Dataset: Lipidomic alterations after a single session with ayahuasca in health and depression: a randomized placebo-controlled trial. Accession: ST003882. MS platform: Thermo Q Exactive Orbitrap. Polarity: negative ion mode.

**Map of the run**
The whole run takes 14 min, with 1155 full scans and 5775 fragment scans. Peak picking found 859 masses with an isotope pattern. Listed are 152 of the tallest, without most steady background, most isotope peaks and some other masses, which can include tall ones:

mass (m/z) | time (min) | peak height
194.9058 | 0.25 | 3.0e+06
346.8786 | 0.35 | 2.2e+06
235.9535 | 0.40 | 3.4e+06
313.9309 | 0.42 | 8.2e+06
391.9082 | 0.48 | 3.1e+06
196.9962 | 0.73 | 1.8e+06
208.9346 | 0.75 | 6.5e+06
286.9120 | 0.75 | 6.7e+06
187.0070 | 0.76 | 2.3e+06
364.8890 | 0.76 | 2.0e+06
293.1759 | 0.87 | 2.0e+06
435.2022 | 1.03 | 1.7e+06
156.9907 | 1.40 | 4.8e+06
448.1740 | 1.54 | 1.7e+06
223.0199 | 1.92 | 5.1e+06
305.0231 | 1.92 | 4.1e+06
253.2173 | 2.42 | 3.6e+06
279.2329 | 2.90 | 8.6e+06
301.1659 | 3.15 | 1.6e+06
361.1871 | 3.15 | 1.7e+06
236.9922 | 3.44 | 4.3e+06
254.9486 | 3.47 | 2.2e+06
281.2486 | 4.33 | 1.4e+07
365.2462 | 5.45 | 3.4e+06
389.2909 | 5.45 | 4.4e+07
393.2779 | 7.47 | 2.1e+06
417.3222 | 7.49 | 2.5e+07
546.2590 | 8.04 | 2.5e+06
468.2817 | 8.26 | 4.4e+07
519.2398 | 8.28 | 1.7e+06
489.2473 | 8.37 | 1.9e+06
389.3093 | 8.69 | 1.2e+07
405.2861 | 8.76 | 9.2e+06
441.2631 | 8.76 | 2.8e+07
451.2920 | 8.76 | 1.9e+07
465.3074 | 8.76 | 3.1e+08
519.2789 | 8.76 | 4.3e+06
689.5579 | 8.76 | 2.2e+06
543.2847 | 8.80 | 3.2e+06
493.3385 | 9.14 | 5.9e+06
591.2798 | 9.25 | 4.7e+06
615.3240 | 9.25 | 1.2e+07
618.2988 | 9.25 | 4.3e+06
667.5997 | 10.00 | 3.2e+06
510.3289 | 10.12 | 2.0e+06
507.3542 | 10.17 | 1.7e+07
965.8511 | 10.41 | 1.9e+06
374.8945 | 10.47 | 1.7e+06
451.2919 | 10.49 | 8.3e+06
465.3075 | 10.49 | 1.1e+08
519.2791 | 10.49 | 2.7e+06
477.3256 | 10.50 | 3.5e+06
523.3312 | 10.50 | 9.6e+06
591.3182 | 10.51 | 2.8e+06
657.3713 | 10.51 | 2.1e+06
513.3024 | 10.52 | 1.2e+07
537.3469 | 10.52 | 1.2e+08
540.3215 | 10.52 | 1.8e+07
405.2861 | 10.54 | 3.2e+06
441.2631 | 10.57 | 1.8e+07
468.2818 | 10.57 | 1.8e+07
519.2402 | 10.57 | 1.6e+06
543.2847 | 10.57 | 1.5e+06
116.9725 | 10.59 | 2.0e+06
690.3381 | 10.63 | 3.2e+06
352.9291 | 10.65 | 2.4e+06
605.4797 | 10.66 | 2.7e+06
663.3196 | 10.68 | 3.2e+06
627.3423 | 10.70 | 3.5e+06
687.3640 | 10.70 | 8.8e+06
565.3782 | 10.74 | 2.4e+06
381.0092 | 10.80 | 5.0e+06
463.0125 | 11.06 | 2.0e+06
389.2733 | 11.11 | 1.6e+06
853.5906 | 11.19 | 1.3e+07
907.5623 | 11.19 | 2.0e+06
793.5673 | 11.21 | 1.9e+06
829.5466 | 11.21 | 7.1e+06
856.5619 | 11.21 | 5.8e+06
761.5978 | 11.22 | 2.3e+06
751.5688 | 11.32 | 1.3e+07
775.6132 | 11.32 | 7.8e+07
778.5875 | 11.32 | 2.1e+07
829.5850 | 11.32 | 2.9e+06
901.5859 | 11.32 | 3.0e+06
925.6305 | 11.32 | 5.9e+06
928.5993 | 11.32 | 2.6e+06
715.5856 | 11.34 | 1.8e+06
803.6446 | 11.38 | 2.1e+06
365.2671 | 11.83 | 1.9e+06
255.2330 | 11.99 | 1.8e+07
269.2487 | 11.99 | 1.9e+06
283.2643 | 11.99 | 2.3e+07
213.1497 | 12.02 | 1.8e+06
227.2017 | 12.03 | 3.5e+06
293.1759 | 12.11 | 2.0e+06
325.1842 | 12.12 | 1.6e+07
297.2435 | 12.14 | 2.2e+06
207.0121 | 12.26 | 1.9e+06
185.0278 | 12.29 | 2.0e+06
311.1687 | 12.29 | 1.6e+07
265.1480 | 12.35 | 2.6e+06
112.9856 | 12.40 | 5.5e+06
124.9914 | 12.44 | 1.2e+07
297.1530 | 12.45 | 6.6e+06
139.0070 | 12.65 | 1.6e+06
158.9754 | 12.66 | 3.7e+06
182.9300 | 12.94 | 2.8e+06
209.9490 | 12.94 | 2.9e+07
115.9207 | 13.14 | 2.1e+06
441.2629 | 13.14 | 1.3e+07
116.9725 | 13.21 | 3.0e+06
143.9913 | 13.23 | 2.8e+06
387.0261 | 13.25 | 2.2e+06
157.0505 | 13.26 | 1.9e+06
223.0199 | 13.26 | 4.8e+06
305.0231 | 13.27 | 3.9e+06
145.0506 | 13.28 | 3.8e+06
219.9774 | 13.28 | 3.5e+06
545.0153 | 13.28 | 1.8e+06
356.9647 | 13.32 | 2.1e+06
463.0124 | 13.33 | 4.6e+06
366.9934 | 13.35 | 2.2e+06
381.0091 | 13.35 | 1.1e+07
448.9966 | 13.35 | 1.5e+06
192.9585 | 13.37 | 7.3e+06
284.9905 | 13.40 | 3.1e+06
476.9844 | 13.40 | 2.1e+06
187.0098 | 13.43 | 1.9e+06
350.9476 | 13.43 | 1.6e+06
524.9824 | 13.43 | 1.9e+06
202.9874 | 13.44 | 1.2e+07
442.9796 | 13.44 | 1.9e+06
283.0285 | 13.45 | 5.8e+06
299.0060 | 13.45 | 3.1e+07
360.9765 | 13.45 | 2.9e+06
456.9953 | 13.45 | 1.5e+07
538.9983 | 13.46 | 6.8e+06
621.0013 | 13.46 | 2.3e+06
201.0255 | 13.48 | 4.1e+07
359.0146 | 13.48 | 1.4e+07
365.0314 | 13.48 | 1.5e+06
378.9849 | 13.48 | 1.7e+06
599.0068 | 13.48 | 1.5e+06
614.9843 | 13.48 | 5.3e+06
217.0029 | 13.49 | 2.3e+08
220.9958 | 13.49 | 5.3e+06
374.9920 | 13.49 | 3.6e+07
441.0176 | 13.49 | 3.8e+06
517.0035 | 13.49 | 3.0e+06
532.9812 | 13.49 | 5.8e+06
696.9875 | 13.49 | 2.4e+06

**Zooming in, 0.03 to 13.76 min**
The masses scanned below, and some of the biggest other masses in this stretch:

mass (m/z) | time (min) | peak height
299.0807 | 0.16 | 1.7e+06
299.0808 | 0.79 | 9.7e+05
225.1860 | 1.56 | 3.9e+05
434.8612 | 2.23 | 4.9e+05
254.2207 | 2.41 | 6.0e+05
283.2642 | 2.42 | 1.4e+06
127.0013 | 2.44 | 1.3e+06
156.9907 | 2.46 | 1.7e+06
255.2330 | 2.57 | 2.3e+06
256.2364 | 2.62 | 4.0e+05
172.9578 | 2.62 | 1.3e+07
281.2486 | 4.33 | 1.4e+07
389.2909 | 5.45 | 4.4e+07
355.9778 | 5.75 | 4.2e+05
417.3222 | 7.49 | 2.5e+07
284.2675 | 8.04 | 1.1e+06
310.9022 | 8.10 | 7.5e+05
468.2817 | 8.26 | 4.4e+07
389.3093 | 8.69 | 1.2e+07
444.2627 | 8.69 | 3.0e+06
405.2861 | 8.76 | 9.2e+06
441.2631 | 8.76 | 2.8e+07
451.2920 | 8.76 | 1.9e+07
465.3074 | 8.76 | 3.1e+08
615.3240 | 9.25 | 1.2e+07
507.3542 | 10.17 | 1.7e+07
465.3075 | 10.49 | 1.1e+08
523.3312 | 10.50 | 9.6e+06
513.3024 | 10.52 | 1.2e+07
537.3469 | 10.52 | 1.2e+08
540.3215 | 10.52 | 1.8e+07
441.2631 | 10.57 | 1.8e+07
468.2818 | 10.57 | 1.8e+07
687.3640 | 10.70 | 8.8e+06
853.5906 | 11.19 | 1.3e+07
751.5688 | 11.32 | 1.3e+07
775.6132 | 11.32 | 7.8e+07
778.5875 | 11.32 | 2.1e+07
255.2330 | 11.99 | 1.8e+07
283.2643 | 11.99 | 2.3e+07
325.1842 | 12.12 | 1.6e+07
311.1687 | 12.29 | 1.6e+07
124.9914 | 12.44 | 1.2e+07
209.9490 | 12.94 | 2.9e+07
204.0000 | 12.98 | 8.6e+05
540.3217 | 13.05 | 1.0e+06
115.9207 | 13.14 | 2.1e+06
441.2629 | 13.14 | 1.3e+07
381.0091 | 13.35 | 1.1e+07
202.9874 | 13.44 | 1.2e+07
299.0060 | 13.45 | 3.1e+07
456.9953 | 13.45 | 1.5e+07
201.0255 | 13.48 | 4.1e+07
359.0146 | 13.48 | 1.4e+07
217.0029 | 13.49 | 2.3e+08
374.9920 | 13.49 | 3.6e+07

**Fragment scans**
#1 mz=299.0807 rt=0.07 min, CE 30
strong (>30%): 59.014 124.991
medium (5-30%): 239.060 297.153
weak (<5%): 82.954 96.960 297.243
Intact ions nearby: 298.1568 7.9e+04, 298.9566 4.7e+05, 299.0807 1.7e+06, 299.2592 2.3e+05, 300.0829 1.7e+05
Precursor ion composition C10H19O8S-; no structure assigned.
Assigned peaks:
- 59.014 C2H3O2-
- 124.991 C2H5O4S-
- 239.060 C8H15O6S-

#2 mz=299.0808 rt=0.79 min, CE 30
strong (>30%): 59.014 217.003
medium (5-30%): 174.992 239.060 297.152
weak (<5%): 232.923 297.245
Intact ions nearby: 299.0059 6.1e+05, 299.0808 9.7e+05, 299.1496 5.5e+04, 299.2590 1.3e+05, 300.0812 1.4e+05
Ion formula C13H16ClN2O4-; adduct and structure open. Another ion of the same compound would help confirm this.
Assigned peaks:
- 59.014 C2H3O2-
- 174.992 C5H4ClN2O3-
- 217.003 C7H6ClN2O4-
- 239.060 C11H12ClN2O2-

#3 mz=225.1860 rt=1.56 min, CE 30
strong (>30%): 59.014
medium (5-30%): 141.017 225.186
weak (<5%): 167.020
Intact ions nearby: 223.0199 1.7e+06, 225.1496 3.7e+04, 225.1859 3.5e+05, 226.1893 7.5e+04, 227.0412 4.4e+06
Ion formula C14H25O2-; adduct and structure open. Likely class: Fatty Acyls.
Assigned peaks:
- 59.014 C2H3O2-
- 225.186 precursor
Structure candidates for C14H26O2 [M-H]-, most likely first:
- 7E-Dodecenyl acetate, CCCCC=CCCCCCCOC(C)=O (0.25)
- none of these (0.75)

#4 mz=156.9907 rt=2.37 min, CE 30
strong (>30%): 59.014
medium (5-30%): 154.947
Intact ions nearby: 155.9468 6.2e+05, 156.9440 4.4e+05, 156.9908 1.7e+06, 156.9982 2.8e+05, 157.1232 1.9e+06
Neutral losses: H3PO4 to 59.014. Low-mass fragments fit 59.014 C2H3O2-. The spectrum may be mixed.

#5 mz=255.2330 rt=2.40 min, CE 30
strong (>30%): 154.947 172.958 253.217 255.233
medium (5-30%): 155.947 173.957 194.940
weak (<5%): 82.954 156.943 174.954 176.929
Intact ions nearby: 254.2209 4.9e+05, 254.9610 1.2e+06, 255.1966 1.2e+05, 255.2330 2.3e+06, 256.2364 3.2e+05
C16H31O2-; most likely C16H32O2 as [M-H]-. No structure assigned.

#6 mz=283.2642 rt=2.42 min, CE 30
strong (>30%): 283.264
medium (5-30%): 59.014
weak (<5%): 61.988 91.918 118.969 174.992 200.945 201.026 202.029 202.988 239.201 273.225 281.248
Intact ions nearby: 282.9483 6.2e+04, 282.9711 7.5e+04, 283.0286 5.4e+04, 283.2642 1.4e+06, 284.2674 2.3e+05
Ion formula C18H35O2-; adduct and structure open.

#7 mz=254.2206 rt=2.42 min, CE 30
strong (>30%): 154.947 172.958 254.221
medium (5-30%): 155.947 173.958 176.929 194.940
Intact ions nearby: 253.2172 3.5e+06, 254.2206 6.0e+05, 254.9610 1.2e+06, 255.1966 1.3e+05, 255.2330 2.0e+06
Likely inorganic or metal-containing ion. The spectrum may be mixed.

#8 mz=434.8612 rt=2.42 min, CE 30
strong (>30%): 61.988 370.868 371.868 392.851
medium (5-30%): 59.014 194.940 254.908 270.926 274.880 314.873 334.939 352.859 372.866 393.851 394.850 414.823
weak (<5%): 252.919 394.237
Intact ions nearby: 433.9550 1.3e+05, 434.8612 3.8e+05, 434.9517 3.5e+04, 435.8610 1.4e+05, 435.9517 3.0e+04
Likely inorganic or metal-containing ion.

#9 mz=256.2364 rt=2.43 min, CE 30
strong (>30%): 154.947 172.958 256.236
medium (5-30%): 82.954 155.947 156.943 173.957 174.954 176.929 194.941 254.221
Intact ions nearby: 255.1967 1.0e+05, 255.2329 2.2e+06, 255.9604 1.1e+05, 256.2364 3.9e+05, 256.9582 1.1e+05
Ion formula C16H31O2-; adduct and structure open. The selected precursor is its M+1 isotope peak.

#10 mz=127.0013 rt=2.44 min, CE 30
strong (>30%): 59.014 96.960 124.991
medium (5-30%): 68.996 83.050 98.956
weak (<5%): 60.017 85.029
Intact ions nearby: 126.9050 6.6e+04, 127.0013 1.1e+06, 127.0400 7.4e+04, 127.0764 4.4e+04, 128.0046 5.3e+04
Low-mass fragments fit 59.014 C2H3O2-.

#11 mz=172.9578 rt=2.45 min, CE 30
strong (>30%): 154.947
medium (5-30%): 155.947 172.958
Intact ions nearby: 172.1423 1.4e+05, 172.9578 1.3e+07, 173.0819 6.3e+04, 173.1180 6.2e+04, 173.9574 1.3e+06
Neutral losses: H2O to 154.947. Ranked ion formulas (unconfirmed): C5H2ClN2OS- 0.41.

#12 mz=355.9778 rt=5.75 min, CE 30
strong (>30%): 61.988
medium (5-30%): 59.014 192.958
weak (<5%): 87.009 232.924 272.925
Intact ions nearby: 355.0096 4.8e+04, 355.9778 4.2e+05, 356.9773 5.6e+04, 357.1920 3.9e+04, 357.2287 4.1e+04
Ranked ion formulas (unconfirmed): C13H11BrNO6- 0.75; C14H5ClF2NO6- 0.22. If C13H11BrNO6-: assigned ions: 87.009 C3H3O3-, 59.014 C2H3O2-.

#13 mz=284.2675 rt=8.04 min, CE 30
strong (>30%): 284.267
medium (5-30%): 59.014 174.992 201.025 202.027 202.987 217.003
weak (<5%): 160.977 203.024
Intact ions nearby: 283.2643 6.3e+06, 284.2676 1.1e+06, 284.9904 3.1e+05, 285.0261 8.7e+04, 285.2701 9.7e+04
Ion formula C18H35O2-; adduct and structure open. The selected precursor is its M+1 isotope peak.

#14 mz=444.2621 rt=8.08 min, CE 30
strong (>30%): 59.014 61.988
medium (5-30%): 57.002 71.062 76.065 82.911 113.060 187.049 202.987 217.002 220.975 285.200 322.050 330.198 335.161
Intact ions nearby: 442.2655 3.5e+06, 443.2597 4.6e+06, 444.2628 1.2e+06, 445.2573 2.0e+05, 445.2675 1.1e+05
Low-mass fragments fit 113.060 C6H9O2-, 71.062 C3H7N2-, 59.014 C2H3O2-.

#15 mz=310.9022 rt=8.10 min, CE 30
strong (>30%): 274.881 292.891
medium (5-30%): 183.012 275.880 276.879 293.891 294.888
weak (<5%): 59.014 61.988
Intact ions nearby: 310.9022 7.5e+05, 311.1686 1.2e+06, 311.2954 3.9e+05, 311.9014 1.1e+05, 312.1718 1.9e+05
Likely inorganic or metal-containing ion. The spectrum may be mixed.

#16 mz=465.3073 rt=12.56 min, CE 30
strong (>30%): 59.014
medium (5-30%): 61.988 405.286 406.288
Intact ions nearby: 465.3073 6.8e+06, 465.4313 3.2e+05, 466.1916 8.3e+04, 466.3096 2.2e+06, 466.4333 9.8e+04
Neutral losses: C2H4O2 to 405.286. Low-mass fragments fit 59.014 C2H3O2-.

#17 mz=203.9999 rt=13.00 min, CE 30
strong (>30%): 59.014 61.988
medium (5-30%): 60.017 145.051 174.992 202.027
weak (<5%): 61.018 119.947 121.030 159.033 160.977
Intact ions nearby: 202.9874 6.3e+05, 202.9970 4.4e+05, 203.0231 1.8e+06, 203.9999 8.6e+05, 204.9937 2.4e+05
No confident match or formula.

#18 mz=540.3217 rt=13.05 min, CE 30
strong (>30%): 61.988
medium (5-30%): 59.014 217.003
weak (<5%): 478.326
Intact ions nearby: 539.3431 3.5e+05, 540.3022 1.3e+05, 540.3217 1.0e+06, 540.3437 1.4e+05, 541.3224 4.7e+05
Precursor ion composition C25H50NO9S-; no structure assigned.
Assigned peaks:
- 59.014 C2H3O2-
- 217.003 C4H9O8S-

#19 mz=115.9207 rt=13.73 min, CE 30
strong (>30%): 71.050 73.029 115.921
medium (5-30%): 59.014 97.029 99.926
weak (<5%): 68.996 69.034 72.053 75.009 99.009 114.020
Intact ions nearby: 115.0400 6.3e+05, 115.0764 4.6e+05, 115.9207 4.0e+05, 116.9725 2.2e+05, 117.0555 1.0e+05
Not annotated.

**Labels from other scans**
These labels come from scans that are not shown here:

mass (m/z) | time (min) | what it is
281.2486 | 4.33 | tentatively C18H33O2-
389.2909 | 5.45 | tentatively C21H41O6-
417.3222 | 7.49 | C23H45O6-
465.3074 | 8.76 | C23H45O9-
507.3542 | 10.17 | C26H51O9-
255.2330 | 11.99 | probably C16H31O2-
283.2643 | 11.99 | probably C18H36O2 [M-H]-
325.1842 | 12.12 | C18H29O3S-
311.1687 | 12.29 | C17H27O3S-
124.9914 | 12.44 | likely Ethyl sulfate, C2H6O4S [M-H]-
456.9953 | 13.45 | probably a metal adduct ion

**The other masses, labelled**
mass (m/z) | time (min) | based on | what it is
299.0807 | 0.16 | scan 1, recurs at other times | C10H19O8S- (perhaps background, or a peak's tail)
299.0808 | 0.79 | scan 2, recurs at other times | probably C13H16ClN2O4- (perhaps background, or a peak's tail)
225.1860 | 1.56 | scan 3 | C14H25O2-
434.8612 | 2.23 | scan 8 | probably an inorganic or metal-containing ion
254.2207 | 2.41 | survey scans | probably an isotope peak of 253.2173
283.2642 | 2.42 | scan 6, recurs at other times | probably C18H35O2- (perhaps background, or a peak's tail)
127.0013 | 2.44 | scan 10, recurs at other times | unknown (perhaps background, or a peak's tail)
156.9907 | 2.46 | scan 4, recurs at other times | unknown (perhaps background, or a peak's tail)
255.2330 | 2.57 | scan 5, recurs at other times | probably C16H32O2 [M-H]- (perhaps background, or a peak's tail)
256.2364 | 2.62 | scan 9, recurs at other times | perhaps an isotope peak of C16H31O2- (perhaps background, or a peak's tail)
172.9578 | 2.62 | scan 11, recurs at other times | unknown (perhaps background, or a peak's tail)
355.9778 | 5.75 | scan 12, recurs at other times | unknown (perhaps background, or a peak's tail)
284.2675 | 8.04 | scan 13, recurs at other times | perhaps an isotope peak of C18H35O2- (perhaps background, or a peak's tail)
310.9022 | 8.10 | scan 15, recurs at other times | probably an inorganic or metal-containing ion (perhaps background, or a peak's tail)
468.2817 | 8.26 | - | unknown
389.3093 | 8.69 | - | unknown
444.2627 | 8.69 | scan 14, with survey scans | probably an isotope peak of 441.2631
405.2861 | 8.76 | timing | probably [M-H]- of the molecule that gives 465.3074 (C21H42O7)
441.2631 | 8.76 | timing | probably [M+Cl]- of the molecule that gives 465.3074 (C21H42O7)
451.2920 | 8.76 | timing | probably [M+HCOO]- of the molecule that gives 465.3074 (C21H42O7)
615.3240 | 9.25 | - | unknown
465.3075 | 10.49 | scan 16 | unknown
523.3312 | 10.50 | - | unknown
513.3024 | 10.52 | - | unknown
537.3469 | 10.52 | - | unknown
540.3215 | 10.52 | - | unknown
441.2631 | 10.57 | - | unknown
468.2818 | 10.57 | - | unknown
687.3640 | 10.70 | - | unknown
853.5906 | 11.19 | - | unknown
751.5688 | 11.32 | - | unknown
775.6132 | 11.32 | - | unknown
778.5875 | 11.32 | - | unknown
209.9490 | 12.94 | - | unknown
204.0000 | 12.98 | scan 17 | unknown
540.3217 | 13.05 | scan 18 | C25H50NO9S-
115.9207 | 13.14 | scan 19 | unknown
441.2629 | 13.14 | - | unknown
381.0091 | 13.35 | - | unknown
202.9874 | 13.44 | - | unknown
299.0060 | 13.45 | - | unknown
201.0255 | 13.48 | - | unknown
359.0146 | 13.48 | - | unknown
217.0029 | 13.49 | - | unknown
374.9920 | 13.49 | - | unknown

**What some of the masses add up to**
- At 8.76 min, 4 masses probably come from one molecule, C21H42O7: 465.3074 [M+CH3COO]-, 405.2861 [M-H]-, 451.2920 [M+HCOO]- and 441.2631 [M+Cl]-.